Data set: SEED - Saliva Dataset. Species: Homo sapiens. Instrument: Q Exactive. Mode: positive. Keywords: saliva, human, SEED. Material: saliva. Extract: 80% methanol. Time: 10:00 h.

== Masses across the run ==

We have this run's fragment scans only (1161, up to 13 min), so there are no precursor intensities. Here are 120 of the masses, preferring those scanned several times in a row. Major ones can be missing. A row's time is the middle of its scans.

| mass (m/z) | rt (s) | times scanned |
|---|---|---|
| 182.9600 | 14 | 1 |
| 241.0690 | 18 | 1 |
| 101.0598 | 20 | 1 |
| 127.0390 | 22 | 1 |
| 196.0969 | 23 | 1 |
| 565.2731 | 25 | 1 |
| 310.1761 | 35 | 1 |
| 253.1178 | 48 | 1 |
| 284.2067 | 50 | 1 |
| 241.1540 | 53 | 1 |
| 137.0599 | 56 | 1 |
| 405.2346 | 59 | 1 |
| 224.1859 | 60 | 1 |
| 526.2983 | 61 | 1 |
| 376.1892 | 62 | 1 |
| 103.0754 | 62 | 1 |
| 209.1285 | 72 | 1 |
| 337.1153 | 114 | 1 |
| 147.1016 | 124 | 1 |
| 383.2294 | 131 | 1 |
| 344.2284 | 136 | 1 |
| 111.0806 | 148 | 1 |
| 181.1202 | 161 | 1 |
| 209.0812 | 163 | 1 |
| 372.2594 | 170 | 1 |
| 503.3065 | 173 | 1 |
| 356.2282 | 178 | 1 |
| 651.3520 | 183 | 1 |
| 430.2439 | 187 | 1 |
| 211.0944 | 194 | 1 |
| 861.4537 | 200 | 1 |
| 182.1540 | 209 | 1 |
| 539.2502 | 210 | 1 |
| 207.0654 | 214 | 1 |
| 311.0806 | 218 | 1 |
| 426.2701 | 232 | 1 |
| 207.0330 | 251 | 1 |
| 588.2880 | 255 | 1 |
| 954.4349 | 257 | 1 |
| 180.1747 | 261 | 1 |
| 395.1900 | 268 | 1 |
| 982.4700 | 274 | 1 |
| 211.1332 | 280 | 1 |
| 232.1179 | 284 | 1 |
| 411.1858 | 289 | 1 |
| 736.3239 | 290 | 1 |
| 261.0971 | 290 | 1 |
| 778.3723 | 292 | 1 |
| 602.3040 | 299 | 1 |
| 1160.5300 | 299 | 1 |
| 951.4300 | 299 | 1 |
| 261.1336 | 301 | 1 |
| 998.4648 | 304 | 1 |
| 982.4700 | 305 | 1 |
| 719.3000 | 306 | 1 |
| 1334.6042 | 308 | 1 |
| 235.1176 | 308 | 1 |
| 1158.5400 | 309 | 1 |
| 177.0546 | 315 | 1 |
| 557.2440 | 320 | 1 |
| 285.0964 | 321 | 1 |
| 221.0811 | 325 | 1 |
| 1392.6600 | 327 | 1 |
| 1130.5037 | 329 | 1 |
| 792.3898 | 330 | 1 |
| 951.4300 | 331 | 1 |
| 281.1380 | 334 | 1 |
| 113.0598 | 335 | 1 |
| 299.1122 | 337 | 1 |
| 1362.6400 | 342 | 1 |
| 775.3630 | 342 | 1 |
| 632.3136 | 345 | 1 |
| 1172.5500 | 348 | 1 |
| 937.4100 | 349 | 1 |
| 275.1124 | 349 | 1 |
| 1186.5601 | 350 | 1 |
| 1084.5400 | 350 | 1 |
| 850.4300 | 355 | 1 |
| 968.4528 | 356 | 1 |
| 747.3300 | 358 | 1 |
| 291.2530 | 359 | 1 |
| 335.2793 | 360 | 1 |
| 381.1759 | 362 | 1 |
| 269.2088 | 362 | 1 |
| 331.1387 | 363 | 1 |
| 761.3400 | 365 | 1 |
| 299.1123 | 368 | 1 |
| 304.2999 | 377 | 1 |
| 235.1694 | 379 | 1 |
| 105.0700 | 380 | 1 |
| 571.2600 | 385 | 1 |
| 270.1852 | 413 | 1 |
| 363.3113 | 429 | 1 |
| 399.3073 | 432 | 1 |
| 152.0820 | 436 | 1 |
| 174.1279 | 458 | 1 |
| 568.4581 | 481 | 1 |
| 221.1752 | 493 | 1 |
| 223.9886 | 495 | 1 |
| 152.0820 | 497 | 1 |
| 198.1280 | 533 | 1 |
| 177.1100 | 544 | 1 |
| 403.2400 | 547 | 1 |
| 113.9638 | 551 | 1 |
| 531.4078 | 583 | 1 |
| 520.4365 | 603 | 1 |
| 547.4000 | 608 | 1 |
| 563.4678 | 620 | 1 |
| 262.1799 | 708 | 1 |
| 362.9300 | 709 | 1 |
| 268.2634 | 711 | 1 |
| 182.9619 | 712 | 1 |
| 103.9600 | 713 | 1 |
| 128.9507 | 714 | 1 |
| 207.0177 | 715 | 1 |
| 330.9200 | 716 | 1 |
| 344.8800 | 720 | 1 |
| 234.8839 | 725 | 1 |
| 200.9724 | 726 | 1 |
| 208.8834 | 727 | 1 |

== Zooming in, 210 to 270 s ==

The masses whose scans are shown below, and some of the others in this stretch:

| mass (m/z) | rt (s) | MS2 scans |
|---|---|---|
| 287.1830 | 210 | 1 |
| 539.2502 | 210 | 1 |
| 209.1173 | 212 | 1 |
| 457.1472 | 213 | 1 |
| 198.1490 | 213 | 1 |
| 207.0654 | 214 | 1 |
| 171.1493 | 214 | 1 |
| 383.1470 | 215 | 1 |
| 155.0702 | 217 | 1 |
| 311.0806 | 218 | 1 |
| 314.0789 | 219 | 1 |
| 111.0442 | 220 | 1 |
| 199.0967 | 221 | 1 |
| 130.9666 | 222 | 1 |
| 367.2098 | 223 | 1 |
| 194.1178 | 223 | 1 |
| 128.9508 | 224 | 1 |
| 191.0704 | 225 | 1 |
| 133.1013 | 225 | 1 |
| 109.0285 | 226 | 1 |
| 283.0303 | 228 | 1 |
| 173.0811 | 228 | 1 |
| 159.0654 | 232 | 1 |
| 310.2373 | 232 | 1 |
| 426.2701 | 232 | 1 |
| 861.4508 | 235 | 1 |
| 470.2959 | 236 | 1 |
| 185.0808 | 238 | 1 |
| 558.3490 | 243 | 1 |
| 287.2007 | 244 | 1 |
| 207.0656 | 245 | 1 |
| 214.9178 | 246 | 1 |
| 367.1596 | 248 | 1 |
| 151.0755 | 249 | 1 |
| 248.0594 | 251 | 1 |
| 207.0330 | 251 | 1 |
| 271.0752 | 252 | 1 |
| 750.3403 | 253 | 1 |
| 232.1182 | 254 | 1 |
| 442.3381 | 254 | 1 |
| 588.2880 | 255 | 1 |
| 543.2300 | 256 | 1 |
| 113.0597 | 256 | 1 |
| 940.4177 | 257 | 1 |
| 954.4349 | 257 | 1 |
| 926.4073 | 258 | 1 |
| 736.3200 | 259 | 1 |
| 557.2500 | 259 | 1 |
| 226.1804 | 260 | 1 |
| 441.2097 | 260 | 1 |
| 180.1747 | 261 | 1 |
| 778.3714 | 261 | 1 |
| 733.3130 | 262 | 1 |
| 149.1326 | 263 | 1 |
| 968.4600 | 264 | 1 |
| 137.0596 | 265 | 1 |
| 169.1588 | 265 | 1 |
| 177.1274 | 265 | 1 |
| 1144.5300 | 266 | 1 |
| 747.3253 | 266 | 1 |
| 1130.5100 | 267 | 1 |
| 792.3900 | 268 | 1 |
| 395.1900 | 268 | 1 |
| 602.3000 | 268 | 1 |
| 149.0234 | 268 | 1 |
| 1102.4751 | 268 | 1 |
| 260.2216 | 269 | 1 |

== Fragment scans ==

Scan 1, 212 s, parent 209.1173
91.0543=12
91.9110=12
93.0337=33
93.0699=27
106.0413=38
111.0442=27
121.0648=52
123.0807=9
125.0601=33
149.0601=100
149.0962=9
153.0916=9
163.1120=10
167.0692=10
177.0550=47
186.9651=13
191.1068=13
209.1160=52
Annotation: Composition C12H17O3+; not identified further. This scan alone may not settle the call.
Peak formulas, by exact mass:
91.0543 C7H7+
93.0337 C6H5O+
93.0699 C7H9+
106.0413 C7H6O+•
111.0442 C6H7O2+
121.0648 C8H9O+
123.0807 C8H11O+
125.0601 C7H9O2+
149.0601 C9H9O2+
149.0962 C10H13O+
153.0916 C9H13O2+
163.1120 C11H15O+
191.1068 C12H15O2+
209.1160 C12H17O3+ precursor

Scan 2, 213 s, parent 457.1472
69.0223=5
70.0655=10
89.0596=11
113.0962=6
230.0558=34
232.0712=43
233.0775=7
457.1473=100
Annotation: Fragments with one fitting formula: 113.0962 C7H13O+, 89.0596 C4H9O2+, 70.0655 C4H8N+. Often a marker: 89.0596 (polyethylene glycol unit), 70.0655 (proline immonium); isomers are possible.

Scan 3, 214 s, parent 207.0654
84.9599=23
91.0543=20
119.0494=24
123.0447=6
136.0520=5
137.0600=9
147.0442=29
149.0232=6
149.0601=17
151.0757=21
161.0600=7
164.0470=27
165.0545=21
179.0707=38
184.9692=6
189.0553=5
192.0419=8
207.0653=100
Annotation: Level 3: related to the [M+H-H2O]+ ion of 3-hydroxy-4-methoxymandelic acid, COc1ccc(C(O)C(=O)O)cc1O, with +C2H2 (+26.0157 Da). That gives C11H11O4+. Treat the relationship as a lead only.
Peak formulas, by exact mass:
91.0543 C7H7+
119.0494 C8H7O+
136.0520 C8H8O2+•
137.0600 C8H9O2+
147.0442 C9H7O2+
149.0232 C8H5O3+
151.0757 C9H11O2+
164.0470 C9H8O3+•
165.0545 C9H9O3+
179.0707 C10H11O3+
207.0653 C11H11O4+ precursor

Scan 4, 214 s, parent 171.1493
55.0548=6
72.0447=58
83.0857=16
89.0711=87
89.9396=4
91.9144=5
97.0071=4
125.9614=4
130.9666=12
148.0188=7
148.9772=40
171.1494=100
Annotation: C9H19N2O+; most likely C9H18N2O as [M+H]+. No structure assigned.
Ranked candidates for C9H18N2O [M+H]+:
3-Cyclohexyl-1,1-dimethylurea, CN(C)C(=O)NC1CCCCC1: 49%
other: 51%
Peak formulas, by exact mass:
55.0548 C4H7+
72.0447 C3H6NO+
83.0857 C6H11+
89.0711 C3H9N2O+
171.1494 C9H19N2O+ precursor

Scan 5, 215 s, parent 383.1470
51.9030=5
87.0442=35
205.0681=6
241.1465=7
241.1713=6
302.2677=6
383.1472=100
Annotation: Tentative composition C20H24NaO6+.
Peak formulas, by exact mass:
87.0442 C4H7O2+
205.0681 C6H14NaO6+
383.1472 C20H24NaO6+ precursor

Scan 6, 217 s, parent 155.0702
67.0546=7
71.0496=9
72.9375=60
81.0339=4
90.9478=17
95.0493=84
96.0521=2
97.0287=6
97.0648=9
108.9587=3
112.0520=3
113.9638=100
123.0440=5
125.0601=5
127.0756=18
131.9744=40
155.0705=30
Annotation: Composition C8H11O3+; not identified further. Much of the strong signal is not assigned to this ion.

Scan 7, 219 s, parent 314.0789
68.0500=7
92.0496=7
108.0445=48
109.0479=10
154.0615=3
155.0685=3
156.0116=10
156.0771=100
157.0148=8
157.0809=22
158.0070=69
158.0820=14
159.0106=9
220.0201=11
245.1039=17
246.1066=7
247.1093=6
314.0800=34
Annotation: Fragments with one fitting formula: 156.0771 C6H10N3O2+, 108.0445 C6H6NO+, 92.0496 C6H6N+, 68.0500 C4H6N+.

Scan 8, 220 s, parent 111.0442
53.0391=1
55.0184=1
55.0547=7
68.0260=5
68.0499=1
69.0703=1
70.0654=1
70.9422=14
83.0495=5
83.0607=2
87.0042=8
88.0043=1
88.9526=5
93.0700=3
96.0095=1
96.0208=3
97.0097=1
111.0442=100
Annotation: C6H7O2+; most likely C6H6O2 as [M+H]+. No structure assigned.

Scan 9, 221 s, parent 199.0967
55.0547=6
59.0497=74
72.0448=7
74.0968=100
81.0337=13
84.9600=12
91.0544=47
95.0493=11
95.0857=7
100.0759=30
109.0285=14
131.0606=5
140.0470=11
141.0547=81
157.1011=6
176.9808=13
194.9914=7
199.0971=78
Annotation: C10H15O4+; most likely C10H14O4 as [M+H]+. No structure assigned.
Peak formulas, by exact mass:
55.0547 C4H7+
59.0497 C3H7O+
81.0337 C5H5O+
91.0544 C7H7+
95.0493 C6H7O+
95.0857 C7H11+
109.0285 C6H5O2+
140.0470 C7H8O3+•
141.0547 C7H9O3+
199.0971 C10H15O4+ precursor

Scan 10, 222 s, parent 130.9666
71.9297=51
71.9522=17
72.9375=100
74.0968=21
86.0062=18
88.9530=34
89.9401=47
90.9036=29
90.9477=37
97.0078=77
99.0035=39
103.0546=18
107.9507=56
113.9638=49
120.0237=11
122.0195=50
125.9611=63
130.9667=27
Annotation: Probably not a sample metabolite as such: iron adduct ion, FeC2H5NO2+.

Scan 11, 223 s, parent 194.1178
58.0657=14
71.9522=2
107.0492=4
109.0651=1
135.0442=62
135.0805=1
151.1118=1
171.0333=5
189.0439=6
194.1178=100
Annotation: Tentatively (4-carboxyphenyl)methyl-trimethylazanium, C[N+](C)(C)Cc1ccc(C(=O)O)cc1 (C11H16NO2, [M]+).
Ranked candidates for C11H16NO2 [M]+:
(4-carboxyphenyl)methyl-trimethylazanium, C[N+](C)(C)Cc1ccc(C(=O)O)cc1: 56%
(3-carboxyphenyl)methyl-trimethylazanium, C[N+](C)(C)Cc1cccc(C(=O)O)c1: 6%
other: 38%
Peak formulas, by exact mass:
58.0657 C3H8N+
107.0492 C7H7O+
135.0442 C8H7O2+
194.1178 C11H16NO2+ precursor

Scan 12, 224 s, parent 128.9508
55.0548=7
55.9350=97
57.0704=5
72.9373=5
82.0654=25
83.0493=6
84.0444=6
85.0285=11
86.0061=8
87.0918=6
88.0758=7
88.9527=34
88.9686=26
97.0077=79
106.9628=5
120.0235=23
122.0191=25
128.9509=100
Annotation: Reads as inorganic or metal-containing ion.

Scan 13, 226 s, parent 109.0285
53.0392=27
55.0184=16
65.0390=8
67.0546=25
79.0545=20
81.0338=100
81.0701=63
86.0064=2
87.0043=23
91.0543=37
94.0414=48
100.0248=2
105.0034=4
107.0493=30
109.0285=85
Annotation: Composition C6H5O2+; not identified further.

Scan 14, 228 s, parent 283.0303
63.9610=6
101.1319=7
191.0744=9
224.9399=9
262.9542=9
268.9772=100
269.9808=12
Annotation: Reads as inorganic or metal-containing ion.

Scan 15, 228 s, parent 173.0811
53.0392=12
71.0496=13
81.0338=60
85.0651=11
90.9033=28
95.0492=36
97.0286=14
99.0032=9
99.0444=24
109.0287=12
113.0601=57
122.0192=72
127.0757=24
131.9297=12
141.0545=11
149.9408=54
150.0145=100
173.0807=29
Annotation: Tentative composition C8H13O4+.
Peak formulas, by exact mass:
53.0392 C4H5+
71.0496 C4H7O+
81.0338 C5H5O+
85.0651 C5H9O+
95.0492 C6H7O+
97.0286 C5H5O2+
99.0444 C5H7O2+
109.0287 C6H5O2+
113.0601 C6H9O2+
127.0757 C7H11O2+
141.0545 C7H9O3+
173.0807 C8H13O4+ precursor

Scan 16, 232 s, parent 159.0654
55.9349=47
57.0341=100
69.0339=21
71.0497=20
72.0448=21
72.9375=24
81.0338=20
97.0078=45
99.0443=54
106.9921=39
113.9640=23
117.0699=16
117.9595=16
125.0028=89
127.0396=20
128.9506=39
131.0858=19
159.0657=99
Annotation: Composition C7H11O4+; not identified further.

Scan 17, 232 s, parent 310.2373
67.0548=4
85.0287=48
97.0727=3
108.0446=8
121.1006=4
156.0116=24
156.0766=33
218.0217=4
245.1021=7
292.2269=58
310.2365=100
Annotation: Tentative composition C18H32NO3+. This scan alone may not settle the call.
Peak formulas, by exact mass:
67.0548 C5H7+
85.0287 C4H5O2+
108.0446 C6H6NO+
121.1006 C9H13+
292.2269 C18H30NO2+
310.2365 C18H32NO3+ precursor

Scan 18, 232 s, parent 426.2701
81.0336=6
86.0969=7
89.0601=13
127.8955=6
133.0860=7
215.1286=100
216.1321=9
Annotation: C19H40NO9+; most likely C19H36O9 as [M+NH4]+. No structure assigned.
Ranked candidates for C19H36O9 [M+NH4]+:
O=C(O)CCCCCCCC(=O)OCCOCCOCCOCCOCCO (in silico): 16%
other: 84%
Peak formulas, by exact mass:
81.0336 C5H5O+
89.0601 C4H9O2+
133.0860 C6H13O3+
215.1286 C11H19O4+

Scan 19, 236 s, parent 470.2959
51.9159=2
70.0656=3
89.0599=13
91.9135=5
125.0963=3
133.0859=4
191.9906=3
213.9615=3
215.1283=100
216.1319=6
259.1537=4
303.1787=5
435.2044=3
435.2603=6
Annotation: C21H44NO10+; most likely C21H40O10 as [M+NH4]+. No structure assigned.
Ranked candidates for C21H40O10 [M+NH4]+:
O=C(O)CCCCCCCC(=O)OCCOCCOCCOCCOCCOCCO (in silico): 21%
other: 79%
Peak formulas, by exact mass:
89.0599 C4H9O2+
215.1283 C11H19O4+
435.2603 C21H39O9+

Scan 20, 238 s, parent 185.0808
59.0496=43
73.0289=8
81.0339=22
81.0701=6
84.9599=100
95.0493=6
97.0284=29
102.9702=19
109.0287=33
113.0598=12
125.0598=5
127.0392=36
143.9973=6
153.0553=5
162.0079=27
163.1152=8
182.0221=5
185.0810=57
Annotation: Composition C9H13O4+; not identified further.
Peak formulas, by exact mass:
59.0496 C3H7O+
73.0289 C3H5O2+
81.0339 C5H5O+
81.0701 C6H9+
95.0493 C6H7O+
97.0284 C5H5O2+
109.0287 C6H5O2+
113.0598 C6H9O2+
125.0598 C7H9O2+
127.0392 C6H7O3+
153.0553 C8H9O3+
185.0810 C9H13O4+ precursor

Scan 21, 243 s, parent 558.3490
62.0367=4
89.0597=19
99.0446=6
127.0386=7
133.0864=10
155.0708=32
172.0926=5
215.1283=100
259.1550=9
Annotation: C25H52NO12+; most likely C25H48O12 as [M+NH4]+. No structure assigned.
Peak formulas, by exact mass:
89.0597 C4H9O2+
99.0446 C5H7O2+
127.0386 C6H7O3+
133.0864 C6H13O3+
155.0708 C8H11O3+
215.1283 C11H19O4+
259.1550 C13H23O5+

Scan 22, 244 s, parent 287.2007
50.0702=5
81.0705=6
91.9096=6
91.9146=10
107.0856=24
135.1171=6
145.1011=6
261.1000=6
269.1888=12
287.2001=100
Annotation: Tentative composition C19H27O2+.
Ranked candidates for C19H26O2 [M+H]+:
CC12CC(=O)C3C(CCC4CC=CCC43C)C1CCC2=O: 20%
androst-5-ene-3,17-dione, CC12CCC3C(CC=C4CC(=O)CCC43C)C1CCC2=O: 11%
CC1(C(=O)OC23CCCCC4C(C2)C4C3)CC2C=CC1C2: 3%
other: 66%
Peak formulas, by exact mass:
81.0705 C6H9+
107.0856 C8H11+
135.1171 C10H15+
145.1011 C11H13+
287.2001 C19H27O2+ precursor

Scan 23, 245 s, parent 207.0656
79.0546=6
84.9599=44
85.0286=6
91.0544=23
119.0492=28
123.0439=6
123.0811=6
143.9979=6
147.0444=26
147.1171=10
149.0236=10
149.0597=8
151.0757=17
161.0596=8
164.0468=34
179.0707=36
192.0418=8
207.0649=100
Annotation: Composition C11H11O4+; not identified further.
Peak formulas, by exact mass:
79.0546 C6H7+
85.0286 C4H5O2+
91.0544 C7H7+
119.0492 C8H7O+
123.0439 C7H7O2+
123.0811 C8H11O+
147.0444 C9H7O2+
149.0236 C8H5O3+
149.0597 C9H9O2+
151.0757 C9H11O2+
161.0596 C10H9O2+
164.0468 C9H8O3+•
179.0707 C10H11O3+
192.0418 C10H8O4+•
207.0649 C11H11O4+ precursor

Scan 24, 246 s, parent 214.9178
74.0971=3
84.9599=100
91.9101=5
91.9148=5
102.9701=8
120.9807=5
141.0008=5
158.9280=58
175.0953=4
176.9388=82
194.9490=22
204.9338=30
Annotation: Reads as inorganic or metal-containing ion.

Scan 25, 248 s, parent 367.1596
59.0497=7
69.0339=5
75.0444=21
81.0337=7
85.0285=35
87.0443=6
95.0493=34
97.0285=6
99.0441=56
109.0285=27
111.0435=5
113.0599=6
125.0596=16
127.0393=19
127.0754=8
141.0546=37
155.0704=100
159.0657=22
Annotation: Tentative composition C15H27O10+.
Peak formulas, by exact mass:
59.0497 C3H7O+
69.0339 C4H5O+
75.0444 C3H7O2+
81.0337 C5H5O+
85.0285 C4H5O2+
87.0443 C4H7O2+
95.0493 C6H7O+
97.0285 C5H5O2+
99.0441 C5H7O2+
109.0285 C6H5O2+
111.0435 C6H7O2+
113.0599 C6H9O2+
125.0596 C7H9O2+
127.0393 C6H7O3+
127.0754 C7H11O2+
141.0546 C7H9O3+
155.0704 C8H11O3+
159.0657 C7H11O4+

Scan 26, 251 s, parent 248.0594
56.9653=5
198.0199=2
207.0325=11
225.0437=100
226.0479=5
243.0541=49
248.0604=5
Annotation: Reads as siloxane background ion.

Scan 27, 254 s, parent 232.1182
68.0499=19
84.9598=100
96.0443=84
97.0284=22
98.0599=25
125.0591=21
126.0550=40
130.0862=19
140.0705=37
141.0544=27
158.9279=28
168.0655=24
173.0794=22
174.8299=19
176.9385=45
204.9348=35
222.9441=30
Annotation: Tentative composition C10H18NO5+.
Peak formulas, by exact mass:
68.0499 C4H6N+
96.0443 C5H6NO+
97.0284 C5H5O2+
98.0599 C5H8NO+
125.0591 C7H9O2+
126.0550 C6H8NO2+
130.0862 C6H12NO2+
140.0705 C7H10NO2+
141.0544 C7H9O3+
168.0655 C8H10NO3+

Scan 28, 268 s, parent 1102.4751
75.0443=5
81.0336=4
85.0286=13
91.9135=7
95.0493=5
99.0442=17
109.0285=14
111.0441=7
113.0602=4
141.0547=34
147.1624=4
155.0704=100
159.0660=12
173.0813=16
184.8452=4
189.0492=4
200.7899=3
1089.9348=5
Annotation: C44H80NO30+; most likely C22H38O15 as [2M+NH4]+. No structure assigned. This ion alone may not settle the call.
Peak formulas, by exact mass:
75.0443 C3H7O2+
81.0336 C5H5O+
85.0286 C4H5O2+
95.0493 C6H7O+
99.0442 C5H7O2+
109.0285 C6H5O2+
111.0441 C6H7O2+
113.0602 C6H9O2+
141.0547 C7H9O3+
155.0704 C8H11O3+
159.0660 C7H11O4+
173.0813 C8H13O4+

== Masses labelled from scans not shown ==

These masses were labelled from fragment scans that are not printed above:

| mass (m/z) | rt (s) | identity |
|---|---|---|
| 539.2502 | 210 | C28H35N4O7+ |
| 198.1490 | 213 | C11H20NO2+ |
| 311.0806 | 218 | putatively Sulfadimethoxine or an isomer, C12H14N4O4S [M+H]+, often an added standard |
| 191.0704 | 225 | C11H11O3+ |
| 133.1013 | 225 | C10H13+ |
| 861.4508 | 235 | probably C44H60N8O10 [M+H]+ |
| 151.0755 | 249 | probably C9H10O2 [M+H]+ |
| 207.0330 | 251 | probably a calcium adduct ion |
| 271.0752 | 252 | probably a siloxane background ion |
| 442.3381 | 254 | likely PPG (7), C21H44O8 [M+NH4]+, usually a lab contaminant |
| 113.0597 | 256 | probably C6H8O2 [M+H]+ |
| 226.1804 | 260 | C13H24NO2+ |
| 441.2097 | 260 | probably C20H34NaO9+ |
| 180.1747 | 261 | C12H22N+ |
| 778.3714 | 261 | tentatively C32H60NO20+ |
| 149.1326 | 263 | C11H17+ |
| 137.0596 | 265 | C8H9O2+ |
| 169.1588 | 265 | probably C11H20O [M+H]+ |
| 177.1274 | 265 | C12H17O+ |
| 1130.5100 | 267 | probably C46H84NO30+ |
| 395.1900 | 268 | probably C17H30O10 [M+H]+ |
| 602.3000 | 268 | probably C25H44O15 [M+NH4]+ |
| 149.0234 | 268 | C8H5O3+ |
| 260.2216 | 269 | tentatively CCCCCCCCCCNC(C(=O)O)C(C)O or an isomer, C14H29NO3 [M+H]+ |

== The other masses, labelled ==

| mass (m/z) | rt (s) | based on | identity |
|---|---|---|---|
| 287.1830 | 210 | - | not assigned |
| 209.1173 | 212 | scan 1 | probably C12H17O3+ |
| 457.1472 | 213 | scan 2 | not assigned |
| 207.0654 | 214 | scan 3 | C11H11O4+ |
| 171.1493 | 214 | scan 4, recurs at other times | probably C9H18N2O [M+H]+ (perhaps background, or a peak's tail) |
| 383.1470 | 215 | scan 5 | tentatively C20H24NaO6+ |
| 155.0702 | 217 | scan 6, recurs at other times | probably C8H11O3+ (the spectrum may be mixed) (perhaps background, or a peak's tail) |
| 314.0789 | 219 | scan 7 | not assigned |
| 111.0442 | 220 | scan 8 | probably C6H6O2 [M+H]+ |
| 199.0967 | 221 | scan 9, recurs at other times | probably C10H14O4 [M+H]+ (perhaps background, or a peak's tail) |
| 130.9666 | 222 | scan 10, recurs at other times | probably an iron adduct ion (perhaps background, or a peak's tail) |
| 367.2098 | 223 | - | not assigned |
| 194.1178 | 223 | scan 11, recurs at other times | tentatively (4-carboxyphenyl)methyl-trimethylazanium, C11H16NO2 [M]+, usually a lab contaminant (perhaps background, or a peak's tail) |
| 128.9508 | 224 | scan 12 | probably an inorganic or metal-containing ion |
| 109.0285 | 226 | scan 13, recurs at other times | probably C6H5O2+ (perhaps background, or a peak's tail) |
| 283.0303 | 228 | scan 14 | probably an inorganic or metal-containing ion |
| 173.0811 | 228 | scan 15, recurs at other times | tentatively C8H13O4+ (perhaps background, or a peak's tail) |
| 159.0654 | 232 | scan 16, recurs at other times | probably C7H11O4+ (perhaps background, or a peak's tail) |
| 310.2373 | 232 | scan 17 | tentatively C18H32NO3+ |
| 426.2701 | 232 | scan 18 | probably C19H36O9 [M+NH4]+ |
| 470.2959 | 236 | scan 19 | probably C21H40O10 [M+NH4]+ |
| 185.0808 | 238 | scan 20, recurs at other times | C9H13O4+ (perhaps background, or a peak's tail) |
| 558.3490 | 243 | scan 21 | probably C25H48O12 [M+NH4]+ |
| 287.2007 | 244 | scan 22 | tentatively C19H27O2+ |
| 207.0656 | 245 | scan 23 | C11H11O4+ |
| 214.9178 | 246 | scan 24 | probably an inorganic or metal-containing ion |
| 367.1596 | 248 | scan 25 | tentatively C15H27O10+ |
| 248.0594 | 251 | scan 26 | probably a siloxane background ion |
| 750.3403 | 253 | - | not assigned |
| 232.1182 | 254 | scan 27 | tentatively C10H18NO5+ |
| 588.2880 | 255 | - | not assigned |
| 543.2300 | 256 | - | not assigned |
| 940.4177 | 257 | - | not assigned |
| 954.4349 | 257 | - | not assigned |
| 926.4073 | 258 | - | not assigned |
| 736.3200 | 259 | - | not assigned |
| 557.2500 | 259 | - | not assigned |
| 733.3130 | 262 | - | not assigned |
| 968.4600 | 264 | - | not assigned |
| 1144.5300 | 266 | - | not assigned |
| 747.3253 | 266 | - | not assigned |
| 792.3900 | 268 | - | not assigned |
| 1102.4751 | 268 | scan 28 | probably C22H38O15 [2M+NH4]+ |